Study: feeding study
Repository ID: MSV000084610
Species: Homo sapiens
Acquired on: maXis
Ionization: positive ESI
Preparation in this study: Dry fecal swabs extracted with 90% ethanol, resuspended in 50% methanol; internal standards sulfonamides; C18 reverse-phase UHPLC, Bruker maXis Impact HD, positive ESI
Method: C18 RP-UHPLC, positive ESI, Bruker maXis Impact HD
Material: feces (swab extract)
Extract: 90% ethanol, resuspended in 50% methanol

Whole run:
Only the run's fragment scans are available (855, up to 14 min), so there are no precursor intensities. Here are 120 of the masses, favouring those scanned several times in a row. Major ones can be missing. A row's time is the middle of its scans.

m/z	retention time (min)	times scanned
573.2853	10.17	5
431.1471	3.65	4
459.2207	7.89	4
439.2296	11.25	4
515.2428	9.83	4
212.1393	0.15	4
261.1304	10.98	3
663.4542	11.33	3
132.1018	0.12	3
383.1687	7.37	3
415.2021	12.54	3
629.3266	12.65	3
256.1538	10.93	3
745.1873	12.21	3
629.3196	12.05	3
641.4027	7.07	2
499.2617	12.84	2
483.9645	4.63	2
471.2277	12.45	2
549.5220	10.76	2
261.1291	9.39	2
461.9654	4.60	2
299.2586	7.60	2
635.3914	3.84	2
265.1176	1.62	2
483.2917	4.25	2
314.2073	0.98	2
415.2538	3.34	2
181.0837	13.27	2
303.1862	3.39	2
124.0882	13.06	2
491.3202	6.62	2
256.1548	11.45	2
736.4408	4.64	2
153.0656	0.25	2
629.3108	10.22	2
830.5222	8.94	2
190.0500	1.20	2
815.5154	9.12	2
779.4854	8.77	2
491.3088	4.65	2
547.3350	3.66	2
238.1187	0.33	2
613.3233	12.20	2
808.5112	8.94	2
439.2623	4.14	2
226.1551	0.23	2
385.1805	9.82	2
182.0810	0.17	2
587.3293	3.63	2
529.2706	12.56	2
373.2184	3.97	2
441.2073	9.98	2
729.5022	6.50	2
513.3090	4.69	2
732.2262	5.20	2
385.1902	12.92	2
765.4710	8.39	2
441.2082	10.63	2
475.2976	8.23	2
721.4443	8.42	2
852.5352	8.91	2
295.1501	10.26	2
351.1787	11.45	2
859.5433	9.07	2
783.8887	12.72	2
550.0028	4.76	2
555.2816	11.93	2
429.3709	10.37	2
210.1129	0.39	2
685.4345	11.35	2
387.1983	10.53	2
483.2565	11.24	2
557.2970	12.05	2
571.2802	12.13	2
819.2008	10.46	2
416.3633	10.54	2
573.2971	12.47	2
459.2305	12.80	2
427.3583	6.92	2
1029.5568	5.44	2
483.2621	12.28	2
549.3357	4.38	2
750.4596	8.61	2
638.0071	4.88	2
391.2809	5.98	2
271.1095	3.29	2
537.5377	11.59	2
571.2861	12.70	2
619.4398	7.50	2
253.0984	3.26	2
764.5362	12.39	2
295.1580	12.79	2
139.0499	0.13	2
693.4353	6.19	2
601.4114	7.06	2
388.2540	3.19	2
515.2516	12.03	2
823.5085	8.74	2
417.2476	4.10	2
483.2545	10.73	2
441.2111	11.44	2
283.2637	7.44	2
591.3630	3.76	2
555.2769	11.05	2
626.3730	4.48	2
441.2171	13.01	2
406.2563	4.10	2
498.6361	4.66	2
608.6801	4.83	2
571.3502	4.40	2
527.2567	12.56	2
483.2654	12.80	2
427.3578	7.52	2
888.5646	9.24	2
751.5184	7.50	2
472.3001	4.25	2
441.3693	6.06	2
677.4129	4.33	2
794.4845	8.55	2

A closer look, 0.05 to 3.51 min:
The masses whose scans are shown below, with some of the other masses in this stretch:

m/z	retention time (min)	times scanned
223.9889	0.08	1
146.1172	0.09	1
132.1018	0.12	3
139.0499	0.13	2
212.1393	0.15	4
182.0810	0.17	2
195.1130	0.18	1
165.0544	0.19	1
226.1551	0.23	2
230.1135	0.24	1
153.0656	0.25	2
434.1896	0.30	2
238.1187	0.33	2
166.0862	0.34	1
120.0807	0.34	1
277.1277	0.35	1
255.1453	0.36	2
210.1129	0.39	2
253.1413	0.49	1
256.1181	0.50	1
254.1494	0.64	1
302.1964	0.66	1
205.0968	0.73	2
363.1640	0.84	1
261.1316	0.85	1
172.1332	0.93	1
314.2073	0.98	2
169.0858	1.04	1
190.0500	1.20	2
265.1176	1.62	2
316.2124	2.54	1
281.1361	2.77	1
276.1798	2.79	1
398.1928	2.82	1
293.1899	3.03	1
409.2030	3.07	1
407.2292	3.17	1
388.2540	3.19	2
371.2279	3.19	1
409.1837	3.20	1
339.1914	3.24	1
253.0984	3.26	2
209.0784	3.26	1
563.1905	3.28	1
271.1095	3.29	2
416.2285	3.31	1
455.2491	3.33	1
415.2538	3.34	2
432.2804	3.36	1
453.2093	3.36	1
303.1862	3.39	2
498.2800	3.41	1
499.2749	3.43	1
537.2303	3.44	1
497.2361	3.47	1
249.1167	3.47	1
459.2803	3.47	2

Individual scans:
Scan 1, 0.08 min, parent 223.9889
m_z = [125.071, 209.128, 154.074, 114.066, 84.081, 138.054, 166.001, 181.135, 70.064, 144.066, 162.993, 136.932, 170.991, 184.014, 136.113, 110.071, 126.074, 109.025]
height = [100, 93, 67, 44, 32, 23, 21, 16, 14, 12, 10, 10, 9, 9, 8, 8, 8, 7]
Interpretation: Reads as inorganic or metal-containing ion. A better scan would help confirm this. Estimated probability 0.76.

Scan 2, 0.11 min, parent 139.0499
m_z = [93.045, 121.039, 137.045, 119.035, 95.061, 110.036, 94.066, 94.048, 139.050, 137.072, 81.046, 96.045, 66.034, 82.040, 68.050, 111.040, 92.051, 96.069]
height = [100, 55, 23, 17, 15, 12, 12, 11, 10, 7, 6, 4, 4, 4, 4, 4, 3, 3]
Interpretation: [M+H]+ of C6H6N2O2, probably Urocanic acid, O=C(O)C=Cc1cnc[nH]1. Estimated probability 0.82.
Possible structures for C6H6N2O2 [M+H]+ (probability): Urocanic acid, O=C(O)C=Cc1cnc[nH]1 (0.82); 2-(1H-pyrimidin-6-ylidene)acetic acid, O=C(O)C=C1C=CN=CN1 (0.06); something else (0.12)

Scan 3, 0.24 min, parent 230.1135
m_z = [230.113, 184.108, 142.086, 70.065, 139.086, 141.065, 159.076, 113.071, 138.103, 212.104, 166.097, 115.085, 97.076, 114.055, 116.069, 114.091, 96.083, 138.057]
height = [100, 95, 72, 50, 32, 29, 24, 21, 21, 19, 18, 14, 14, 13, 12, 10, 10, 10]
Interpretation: Likely formula C9H15N3O4 ([M+H]+, ion C9H16N3O4+). A better scan would help confirm this. Estimated probability 0.87.

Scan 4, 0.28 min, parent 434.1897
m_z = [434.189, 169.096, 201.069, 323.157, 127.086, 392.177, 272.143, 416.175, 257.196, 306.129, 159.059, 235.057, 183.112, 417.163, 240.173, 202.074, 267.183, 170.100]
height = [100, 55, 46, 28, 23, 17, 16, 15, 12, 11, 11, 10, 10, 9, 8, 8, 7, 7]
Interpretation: Likely formula C17H31N5O4S2 ([M+H]+, ion C17H32N5O4S2+). A better scan would help confirm this. Estimated probability 0.76.

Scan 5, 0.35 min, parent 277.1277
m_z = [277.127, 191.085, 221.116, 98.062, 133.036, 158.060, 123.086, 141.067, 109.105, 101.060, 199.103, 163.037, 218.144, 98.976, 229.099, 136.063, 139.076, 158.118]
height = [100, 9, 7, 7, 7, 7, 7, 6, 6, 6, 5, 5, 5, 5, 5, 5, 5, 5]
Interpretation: Ion formula C11H18N4NaO3+; adduct and structure open. This ion alone may not settle the call.

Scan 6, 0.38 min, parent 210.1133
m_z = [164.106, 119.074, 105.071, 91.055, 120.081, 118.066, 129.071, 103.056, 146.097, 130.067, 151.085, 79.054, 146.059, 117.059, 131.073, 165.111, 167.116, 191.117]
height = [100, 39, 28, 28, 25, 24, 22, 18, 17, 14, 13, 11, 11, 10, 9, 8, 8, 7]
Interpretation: [M+H]+ of C11H15NO3, probably 2-(2-hydroxyethylamino)-3-phenylpropanoic acid, O=C(O)C(Cc1ccccc1)NCCO. Estimated probability 0.70.
Possible structures for C11H15NO3 [M+H]+ (probability): 2-(2-hydroxyethylamino)-3-phenylpropanoic acid, O=C(O)C(Cc1ccccc1)NCCO (0.70); something else (0.30)

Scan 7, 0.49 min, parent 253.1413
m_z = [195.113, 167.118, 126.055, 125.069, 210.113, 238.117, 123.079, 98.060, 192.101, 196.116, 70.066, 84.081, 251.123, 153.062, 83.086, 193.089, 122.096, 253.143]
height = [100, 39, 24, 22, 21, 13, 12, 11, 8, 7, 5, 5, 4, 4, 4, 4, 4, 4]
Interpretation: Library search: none. No confident formula. Small ions: 70.066 C4H8N+.

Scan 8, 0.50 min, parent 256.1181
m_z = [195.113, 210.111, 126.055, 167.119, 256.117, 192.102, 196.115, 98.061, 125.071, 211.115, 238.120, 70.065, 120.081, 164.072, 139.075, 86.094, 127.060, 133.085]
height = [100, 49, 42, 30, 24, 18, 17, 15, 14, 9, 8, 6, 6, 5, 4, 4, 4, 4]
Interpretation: Ion formula probably C12H18NO5+. Some main peaks are unassigned, so the spectrum may be mixed.

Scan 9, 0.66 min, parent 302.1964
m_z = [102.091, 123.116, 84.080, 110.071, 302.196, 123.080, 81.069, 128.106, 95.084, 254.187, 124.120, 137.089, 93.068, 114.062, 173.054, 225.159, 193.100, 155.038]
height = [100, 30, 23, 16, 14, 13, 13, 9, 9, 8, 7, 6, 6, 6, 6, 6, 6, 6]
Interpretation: Tentatively CC1(C)CC(OC(=O)CCC(=O)O)CC(C)(C)N1CCO (C15H27NO5, [M+H]+). Estimated probability 0.60.
Possible structures for C15H27NO5 [M+H]+ (probability): CC1(C)CC(OC(=O)CCC(=O)O)CC(C)(C)N1CCO (0.60); CC1(C)CC(O)CC(C)(C)N1CCOC(=O)CCC(=O)O (0.05); CCON1C(C)(C)CC(OC(=O)CCC(=O)O)CC1(C)C (0.04); CC(O)N1C(C)(C)CC(OC(=O)CCC(=O)O)CC1(C)C (0.03); something else (0.28)

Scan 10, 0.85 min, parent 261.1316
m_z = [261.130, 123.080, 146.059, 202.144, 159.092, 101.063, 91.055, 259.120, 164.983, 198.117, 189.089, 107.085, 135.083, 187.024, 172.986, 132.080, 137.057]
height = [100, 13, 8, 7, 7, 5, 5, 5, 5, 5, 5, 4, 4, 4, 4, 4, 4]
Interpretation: Ion formula probably C10H22NaO6+. This ion alone may not settle the call.

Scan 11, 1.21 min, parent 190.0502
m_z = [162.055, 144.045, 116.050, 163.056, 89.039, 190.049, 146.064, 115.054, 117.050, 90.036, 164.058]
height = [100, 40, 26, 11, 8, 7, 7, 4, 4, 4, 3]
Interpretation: [M+H]+ of C10H7NO3, probably Kynurenic acid, O=C(O)c1cc(=O)c2ccccc2[nH]1. Estimated probability 0.78.
Possible structures for C10H7NO3 [M+H]+ (probability): Kynurenic acid, O=C(O)c1cc(=O)c2ccccc2[nH]1 (0.78); 8-hydroxy-2-quinolinecarboxylic acid, O=C(O)c1ccc2cccc(O)c2n1 (0.05); something else (0.17)

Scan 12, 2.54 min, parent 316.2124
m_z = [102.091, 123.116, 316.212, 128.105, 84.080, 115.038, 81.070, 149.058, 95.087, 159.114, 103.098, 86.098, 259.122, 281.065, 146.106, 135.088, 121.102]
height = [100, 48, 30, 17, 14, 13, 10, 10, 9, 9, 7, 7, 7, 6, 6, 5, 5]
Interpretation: Likely formula C16H29NO5 ([M+H]+, ion C16H30NO5+). Estimated probability 0.88.
Possible structures for C16H29NO5 [M+H]+ (probability): COC(=O)CCC(=O)OCCN1C(C)(C)CC(O)CC1(C)C (0.11); CC1(C)CC(OC(=O)CCCC(=O)O)CC(C)(C)N1CCO (in silico) (0.03); COC(=O)CCC(=O)OC1CC(C)(C)N(CCO)C(C)(C)C1 (in silico) (0.03); something else (0.83)

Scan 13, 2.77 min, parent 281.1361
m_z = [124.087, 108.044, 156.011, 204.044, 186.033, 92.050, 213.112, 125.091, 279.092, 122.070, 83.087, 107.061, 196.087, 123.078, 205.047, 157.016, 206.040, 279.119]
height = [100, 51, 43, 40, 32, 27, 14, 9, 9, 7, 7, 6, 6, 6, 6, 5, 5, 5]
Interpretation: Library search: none. No confident formula. Small ions: 92.050 C6H6N+, 83.087 C6H11+.

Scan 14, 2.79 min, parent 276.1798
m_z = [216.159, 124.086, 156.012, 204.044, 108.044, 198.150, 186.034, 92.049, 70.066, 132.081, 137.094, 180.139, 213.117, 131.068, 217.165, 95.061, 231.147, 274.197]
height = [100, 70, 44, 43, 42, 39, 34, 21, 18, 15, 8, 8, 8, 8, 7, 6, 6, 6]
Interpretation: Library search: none. No confident formula. Neutral losses: C2H4O2 to 216.159. Small ions: 132.081 C9H10N+, 95.061 C5H7N2+, 70.066 C4H8N+. Commonly read as 70.066 (proline immonium), though other structures fit.

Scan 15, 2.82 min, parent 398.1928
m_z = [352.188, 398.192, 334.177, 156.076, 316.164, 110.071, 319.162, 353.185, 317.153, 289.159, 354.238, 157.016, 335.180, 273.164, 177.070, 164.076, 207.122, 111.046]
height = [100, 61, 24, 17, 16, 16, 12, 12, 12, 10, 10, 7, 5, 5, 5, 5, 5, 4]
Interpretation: Ion formula probably C18H28N3O7+. Estimated probability 0.64.

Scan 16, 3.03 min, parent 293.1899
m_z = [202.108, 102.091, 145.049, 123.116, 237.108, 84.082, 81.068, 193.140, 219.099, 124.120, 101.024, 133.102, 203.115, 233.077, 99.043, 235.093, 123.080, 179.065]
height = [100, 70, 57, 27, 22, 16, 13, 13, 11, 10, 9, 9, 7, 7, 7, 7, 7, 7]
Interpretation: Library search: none. No confident formula. Small ions: 133.102 C10H13+, 84.082 C5H10N+. Commonly read as 84.082 (lysine or pipecolate immonium), though other structures fit.

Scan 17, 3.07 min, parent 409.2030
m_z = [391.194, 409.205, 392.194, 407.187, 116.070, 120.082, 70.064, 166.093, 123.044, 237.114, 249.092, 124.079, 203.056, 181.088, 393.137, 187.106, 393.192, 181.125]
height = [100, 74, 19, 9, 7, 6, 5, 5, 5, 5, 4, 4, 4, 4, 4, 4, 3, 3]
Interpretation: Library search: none. No confident formula. Neutral losses: H2O to 391.194. Small ions: 120.082 C8H10N+, 116.070 C5H10NO2+, 70.064 C4H8N+.

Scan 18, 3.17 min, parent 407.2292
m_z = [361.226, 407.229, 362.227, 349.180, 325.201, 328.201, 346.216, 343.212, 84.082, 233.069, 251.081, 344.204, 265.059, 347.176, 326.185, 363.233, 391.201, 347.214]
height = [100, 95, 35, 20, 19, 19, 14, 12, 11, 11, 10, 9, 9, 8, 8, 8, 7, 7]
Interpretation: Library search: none. Candidate ion formulas, none certain: C25H31N2O3+ 0.26. Neutral losses: CH2O2 to 361.226, CH2O2 + H2O to 343.212. Small ions: 84.082 C5H10N+.

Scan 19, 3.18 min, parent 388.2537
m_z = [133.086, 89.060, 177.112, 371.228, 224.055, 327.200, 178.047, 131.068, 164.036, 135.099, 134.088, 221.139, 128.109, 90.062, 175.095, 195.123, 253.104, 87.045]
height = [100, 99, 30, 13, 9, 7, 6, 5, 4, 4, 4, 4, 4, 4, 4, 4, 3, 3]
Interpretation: [M+NH4]+ of C16H34O9, probably Octaethylene glycol, OCCOCCOCCOCCOCCOCCOCCOCCO. Estimated probability 0.87.
Possible structures for C16H34O9 [M+NH4]+ (probability): Octaethylene glycol, OCCOCCOCCOCCOCCOCCOCCOCCO (0.87); something else (0.13)

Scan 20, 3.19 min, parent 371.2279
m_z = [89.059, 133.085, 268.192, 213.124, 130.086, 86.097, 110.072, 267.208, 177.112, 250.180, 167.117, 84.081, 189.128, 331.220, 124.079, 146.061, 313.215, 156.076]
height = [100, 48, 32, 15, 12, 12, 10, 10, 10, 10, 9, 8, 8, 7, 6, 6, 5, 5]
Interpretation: Appears at about the same time as scan 19, and together they fit one molecule, C16H34O9, as [M+NH4]+ there and [M+H]+ here. From this scan alone: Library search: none. No confident formula. Small ions: 89.059 C4H9O2+, 86.097 C5H12N+, 84.081 C5H10N+. Commonly read as 89.059 (polyethylene glycol unit), though other structures fit.

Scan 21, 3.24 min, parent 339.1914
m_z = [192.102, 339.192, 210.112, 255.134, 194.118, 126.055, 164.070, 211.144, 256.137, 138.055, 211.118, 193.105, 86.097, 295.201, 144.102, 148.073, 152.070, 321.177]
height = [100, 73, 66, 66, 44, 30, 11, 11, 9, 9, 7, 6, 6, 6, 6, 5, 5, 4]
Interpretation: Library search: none. Candidate ion formulas, none certain: C17H27N2O5+ 0.69. The first would be C17H26N2O5 as [M+H]+. Small ions: 86.097 C5H12N+.

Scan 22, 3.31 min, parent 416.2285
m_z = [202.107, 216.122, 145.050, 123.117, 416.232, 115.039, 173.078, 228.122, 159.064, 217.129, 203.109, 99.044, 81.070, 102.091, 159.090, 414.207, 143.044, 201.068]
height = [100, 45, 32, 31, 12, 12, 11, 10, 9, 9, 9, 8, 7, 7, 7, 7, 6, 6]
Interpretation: Likely formula C20H33NO8 ([M+H]+, ion C20H34NO8+). A better scan would help confirm this. Estimated probability 0.71.

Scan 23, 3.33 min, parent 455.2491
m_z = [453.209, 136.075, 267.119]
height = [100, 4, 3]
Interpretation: Ion formula probably C20H39O11+. A better scan would help confirm this. Some main peaks are unassigned, so the spectrum may be mixed.

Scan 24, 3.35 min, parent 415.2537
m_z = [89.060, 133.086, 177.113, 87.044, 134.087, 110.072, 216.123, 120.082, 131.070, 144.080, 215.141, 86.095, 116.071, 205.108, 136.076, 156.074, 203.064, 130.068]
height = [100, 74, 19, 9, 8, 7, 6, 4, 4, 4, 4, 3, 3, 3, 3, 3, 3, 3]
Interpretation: Best structure, with high confidence: Nonaethylene glycol, OCCOCCOCCOCCOCCOCCOCCOCCOCCO (C18H38O10, [M+H]+). Estimated probability 0.92.
Possible structures for C18H38O10 [M+H]+ (probability): Nonaethylene glycol, OCCOCCOCCOCCOCCOCCOCCOCCOCCO (0.92); something else (0.08)

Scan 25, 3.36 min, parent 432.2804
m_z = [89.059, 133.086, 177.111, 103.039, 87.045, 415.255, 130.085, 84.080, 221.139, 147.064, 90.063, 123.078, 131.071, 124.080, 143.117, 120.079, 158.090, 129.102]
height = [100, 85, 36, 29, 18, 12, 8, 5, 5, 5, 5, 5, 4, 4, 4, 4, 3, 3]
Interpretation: Elutes with scan 24, and together they fit one molecule, C18H38O10, as [M+H]+ there and [M+NH4]+ here. [M+NH4]+ of C18H38O10, probably Nonaethylene glycol, OCCOCCOCCOCCOCCOCCOCCOCCOCCO. Estimated probability 0.83.
Possible structures for C18H38O10 [M+NH4]+ (probability): Nonaethylene glycol, OCCOCCOCCOCCOCCOCCOCCOCCOCCO (0.83); something else (0.17)

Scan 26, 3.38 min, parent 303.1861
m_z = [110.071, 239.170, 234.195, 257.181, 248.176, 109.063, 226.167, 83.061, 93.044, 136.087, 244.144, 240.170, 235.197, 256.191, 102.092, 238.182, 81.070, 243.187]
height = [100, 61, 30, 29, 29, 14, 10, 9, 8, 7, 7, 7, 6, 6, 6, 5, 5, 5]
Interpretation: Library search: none. No confident formula. Neutral losses: CH2O2 to 257.181, CH2O2 + H2O to 239.170. Small ions: 83.061 C4H7N2+.

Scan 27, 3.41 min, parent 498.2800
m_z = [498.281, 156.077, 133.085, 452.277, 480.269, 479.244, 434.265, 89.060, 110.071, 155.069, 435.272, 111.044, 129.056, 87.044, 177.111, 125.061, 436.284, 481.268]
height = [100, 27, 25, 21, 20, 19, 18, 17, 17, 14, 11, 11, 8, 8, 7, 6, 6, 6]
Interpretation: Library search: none. Candidate ion formulas, none certain: C24H40N3O8+ 0.44; C27H41NNaO6+ 0.09. Neutral losses: H2O to 480.269, CH2O2 to 452.277, CH2O2 + H2O to 434.265. Small ions: 89.060 C4H9O2+, 87.044 C4H7O2+. Commonly read as 89.060 (polyethylene glycol unit), though other structures fit.

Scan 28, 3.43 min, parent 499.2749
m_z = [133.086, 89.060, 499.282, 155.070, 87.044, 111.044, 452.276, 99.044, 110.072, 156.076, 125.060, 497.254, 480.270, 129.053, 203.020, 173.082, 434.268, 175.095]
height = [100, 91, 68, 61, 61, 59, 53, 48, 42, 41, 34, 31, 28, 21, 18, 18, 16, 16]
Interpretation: Likely formula C22H42O12 ([M+H]+, ion C22H43O12+). Estimated probability 0.86.
Possible structures for C22H42O12 [M+H]+ (probability): OCCOCCOCCOCCOC1COC2C(OCCOCCOCCOCCO)COC12 (0.23); O=C(CCCCC(=O)OCCOCCOCCOCCO)OCCOCCOCCOCCO (0.22); something else (0.55)

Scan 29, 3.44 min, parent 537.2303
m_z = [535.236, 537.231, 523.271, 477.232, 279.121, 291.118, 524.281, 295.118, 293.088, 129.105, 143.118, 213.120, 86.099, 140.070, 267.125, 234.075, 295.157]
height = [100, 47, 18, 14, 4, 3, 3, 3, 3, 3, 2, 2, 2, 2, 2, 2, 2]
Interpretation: Appears at about the same time as scan 28, and the two masses fit one molecule, C22H42O12, as [M+H]+ there and [M+K]+ here. That would make the ion C22H42KO12+.

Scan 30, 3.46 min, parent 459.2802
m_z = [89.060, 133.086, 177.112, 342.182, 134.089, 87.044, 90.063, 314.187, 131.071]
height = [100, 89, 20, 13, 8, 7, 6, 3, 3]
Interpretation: Level 3: C20H42O11 | [M+H]+ | decaethylene glycol or isomer | OCCOCCOCCOCCOCCOCCOCCOCCOCCOCCO

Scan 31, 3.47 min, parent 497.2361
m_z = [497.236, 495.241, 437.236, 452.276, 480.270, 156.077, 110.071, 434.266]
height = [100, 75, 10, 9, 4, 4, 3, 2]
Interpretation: Comes out with scan 30, and the two masses fit one molecule, C20H42O11, as [M+H]+ there and [M+K]+ here. So this ion is probably C20H42KO11+.

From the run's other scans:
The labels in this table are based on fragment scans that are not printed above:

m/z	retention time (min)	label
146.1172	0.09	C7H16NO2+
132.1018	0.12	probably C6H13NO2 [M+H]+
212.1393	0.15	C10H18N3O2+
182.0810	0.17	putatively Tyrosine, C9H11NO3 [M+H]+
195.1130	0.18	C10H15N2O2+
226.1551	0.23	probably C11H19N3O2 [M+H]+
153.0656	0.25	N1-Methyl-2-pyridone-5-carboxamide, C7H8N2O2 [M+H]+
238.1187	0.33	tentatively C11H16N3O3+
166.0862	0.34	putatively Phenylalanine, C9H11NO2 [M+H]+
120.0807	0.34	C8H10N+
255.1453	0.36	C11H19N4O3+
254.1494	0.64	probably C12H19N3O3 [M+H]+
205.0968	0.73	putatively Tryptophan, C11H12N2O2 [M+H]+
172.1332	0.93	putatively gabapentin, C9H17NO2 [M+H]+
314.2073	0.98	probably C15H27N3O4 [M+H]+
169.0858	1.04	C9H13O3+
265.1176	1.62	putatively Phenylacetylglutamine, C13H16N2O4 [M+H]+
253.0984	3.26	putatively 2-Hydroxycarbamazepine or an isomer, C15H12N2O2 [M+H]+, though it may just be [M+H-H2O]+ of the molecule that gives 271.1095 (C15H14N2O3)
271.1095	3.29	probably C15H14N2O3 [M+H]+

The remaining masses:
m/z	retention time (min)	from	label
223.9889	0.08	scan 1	probably an inorganic or metal-containing ion
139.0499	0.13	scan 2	likely Urocanic acid, C6H6N2O2 [M+H]+
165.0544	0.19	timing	probably [M+H-NH3]+ of the molecule that gives 182.0810 (putatively Tyrosine)
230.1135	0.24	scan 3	probably C9H15N3O4 [M+H]+
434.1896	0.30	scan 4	probably C17H31N5O4S2 [M+H]+
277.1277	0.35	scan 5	probably C11H18N4NaO3+
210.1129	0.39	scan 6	likely 2-(2-hydroxyethylamino)-3-phenylpropanoic acid, C11H15NO3 [M+H]+
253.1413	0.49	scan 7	not assigned
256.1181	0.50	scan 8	tentatively C12H18NO5+ (the spectrum may be mixed)
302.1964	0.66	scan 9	tentatively CC1(C)CC(OC(=O)CCC(=O)O)CC(C)(C)N1CCO, C15H27NO5 [M+H]+, usually a lab contaminant
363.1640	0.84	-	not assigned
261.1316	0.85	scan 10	tentatively C10H22NaO6+
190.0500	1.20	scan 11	likely Kynurenic acid, C10H7NO3 [M+H]+
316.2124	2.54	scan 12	probably C16H29NO5 [M+H]+
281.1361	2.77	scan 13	not assigned
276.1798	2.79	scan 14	not assigned
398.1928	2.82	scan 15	tentatively C18H28N3O7+
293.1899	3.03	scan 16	not assigned
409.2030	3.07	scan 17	not assigned
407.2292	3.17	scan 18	not assigned
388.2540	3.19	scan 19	likely Octaethylene glycol, C16H34O9 [M+NH4]+, usually a lab contaminant
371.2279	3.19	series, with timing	probably [M+H]+ of the molecule that gives 388.2540 (likely Octaethylene glycol), usually a lab contaminant
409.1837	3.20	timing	probably [M+K]+ of the molecule that gives 388.2540 (likely Octaethylene glycol), usually a lab contaminant
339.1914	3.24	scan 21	not assigned
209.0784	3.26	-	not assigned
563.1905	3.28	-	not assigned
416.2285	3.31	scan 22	probably C20H33NO8 [M+H]+
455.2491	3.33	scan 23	tentatively C20H39O11+ (the spectrum may be mixed), in a PEG-type series, so probably a contaminant
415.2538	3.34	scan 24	Nonaethylene glycol, C18H38O10 [M+H]+, usually a lab contaminant
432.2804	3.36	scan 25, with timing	probably [M+NH4]+ of the molecule that gives 415.2538 (Nonaethylene glycol), usually a lab contaminant
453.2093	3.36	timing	probably [M+K]+ of the molecule that gives 415.2538 (Nonaethylene glycol), usually a lab contaminant
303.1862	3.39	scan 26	not assigned
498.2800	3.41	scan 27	not assigned
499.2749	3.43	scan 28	probably C22H42O12 [M+H]+, in a PEG-type series, so probably a contaminant
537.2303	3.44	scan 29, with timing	probably [M+K]+ of the molecule that gives 499.2749 (C22H42O12), in a PEG-type series, so probably a contaminant
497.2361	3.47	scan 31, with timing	probably [M+K]+ of the molecule that gives 459.2803 (tentatively decaethylene glycol or an isomer), usually a lab contaminant
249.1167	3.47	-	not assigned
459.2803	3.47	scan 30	tentatively decaethylene glycol or an isomer, C20H42O11 [M+H]+, usually a lab contaminant

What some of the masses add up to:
- At 0.17 min, 2 masses probably come from one molecule, putatively Tyrosine (C9H11NO3): 182.0810 [M+H]+ and 165.0544 [M+H-NH3]+.
- At 3.19 min, 3 masses probably come from one molecule, likely Octaethylene glycol (C16H34O9), usually a lab contaminant: 388.2540 [M+NH4]+, 371.2279 [M+H]+ and 409.1837 [M+K]+.
- At 3.34 min, 3 masses probably come from one molecule, Nonaethylene glycol (C18H38O10), usually a lab contaminant: 415.2538 [M+H]+, 432.2804 [M+NH4]+ and 453.2093 [M+K]+.
- At 3.43 min, 2 masses probably come from one molecule, C22H42O12, in a PEG-type series, so probably a contaminant: 499.2749 [M+H]+ and 537.2303 [M+K]+.
- At 3.47 min, 2 masses probably come from one molecule, tentatively decaethylene glycol or an isomer (C20H42O11), usually a lab contaminant: 459.2803 [M+H]+ and 497.2361 [M+K]+.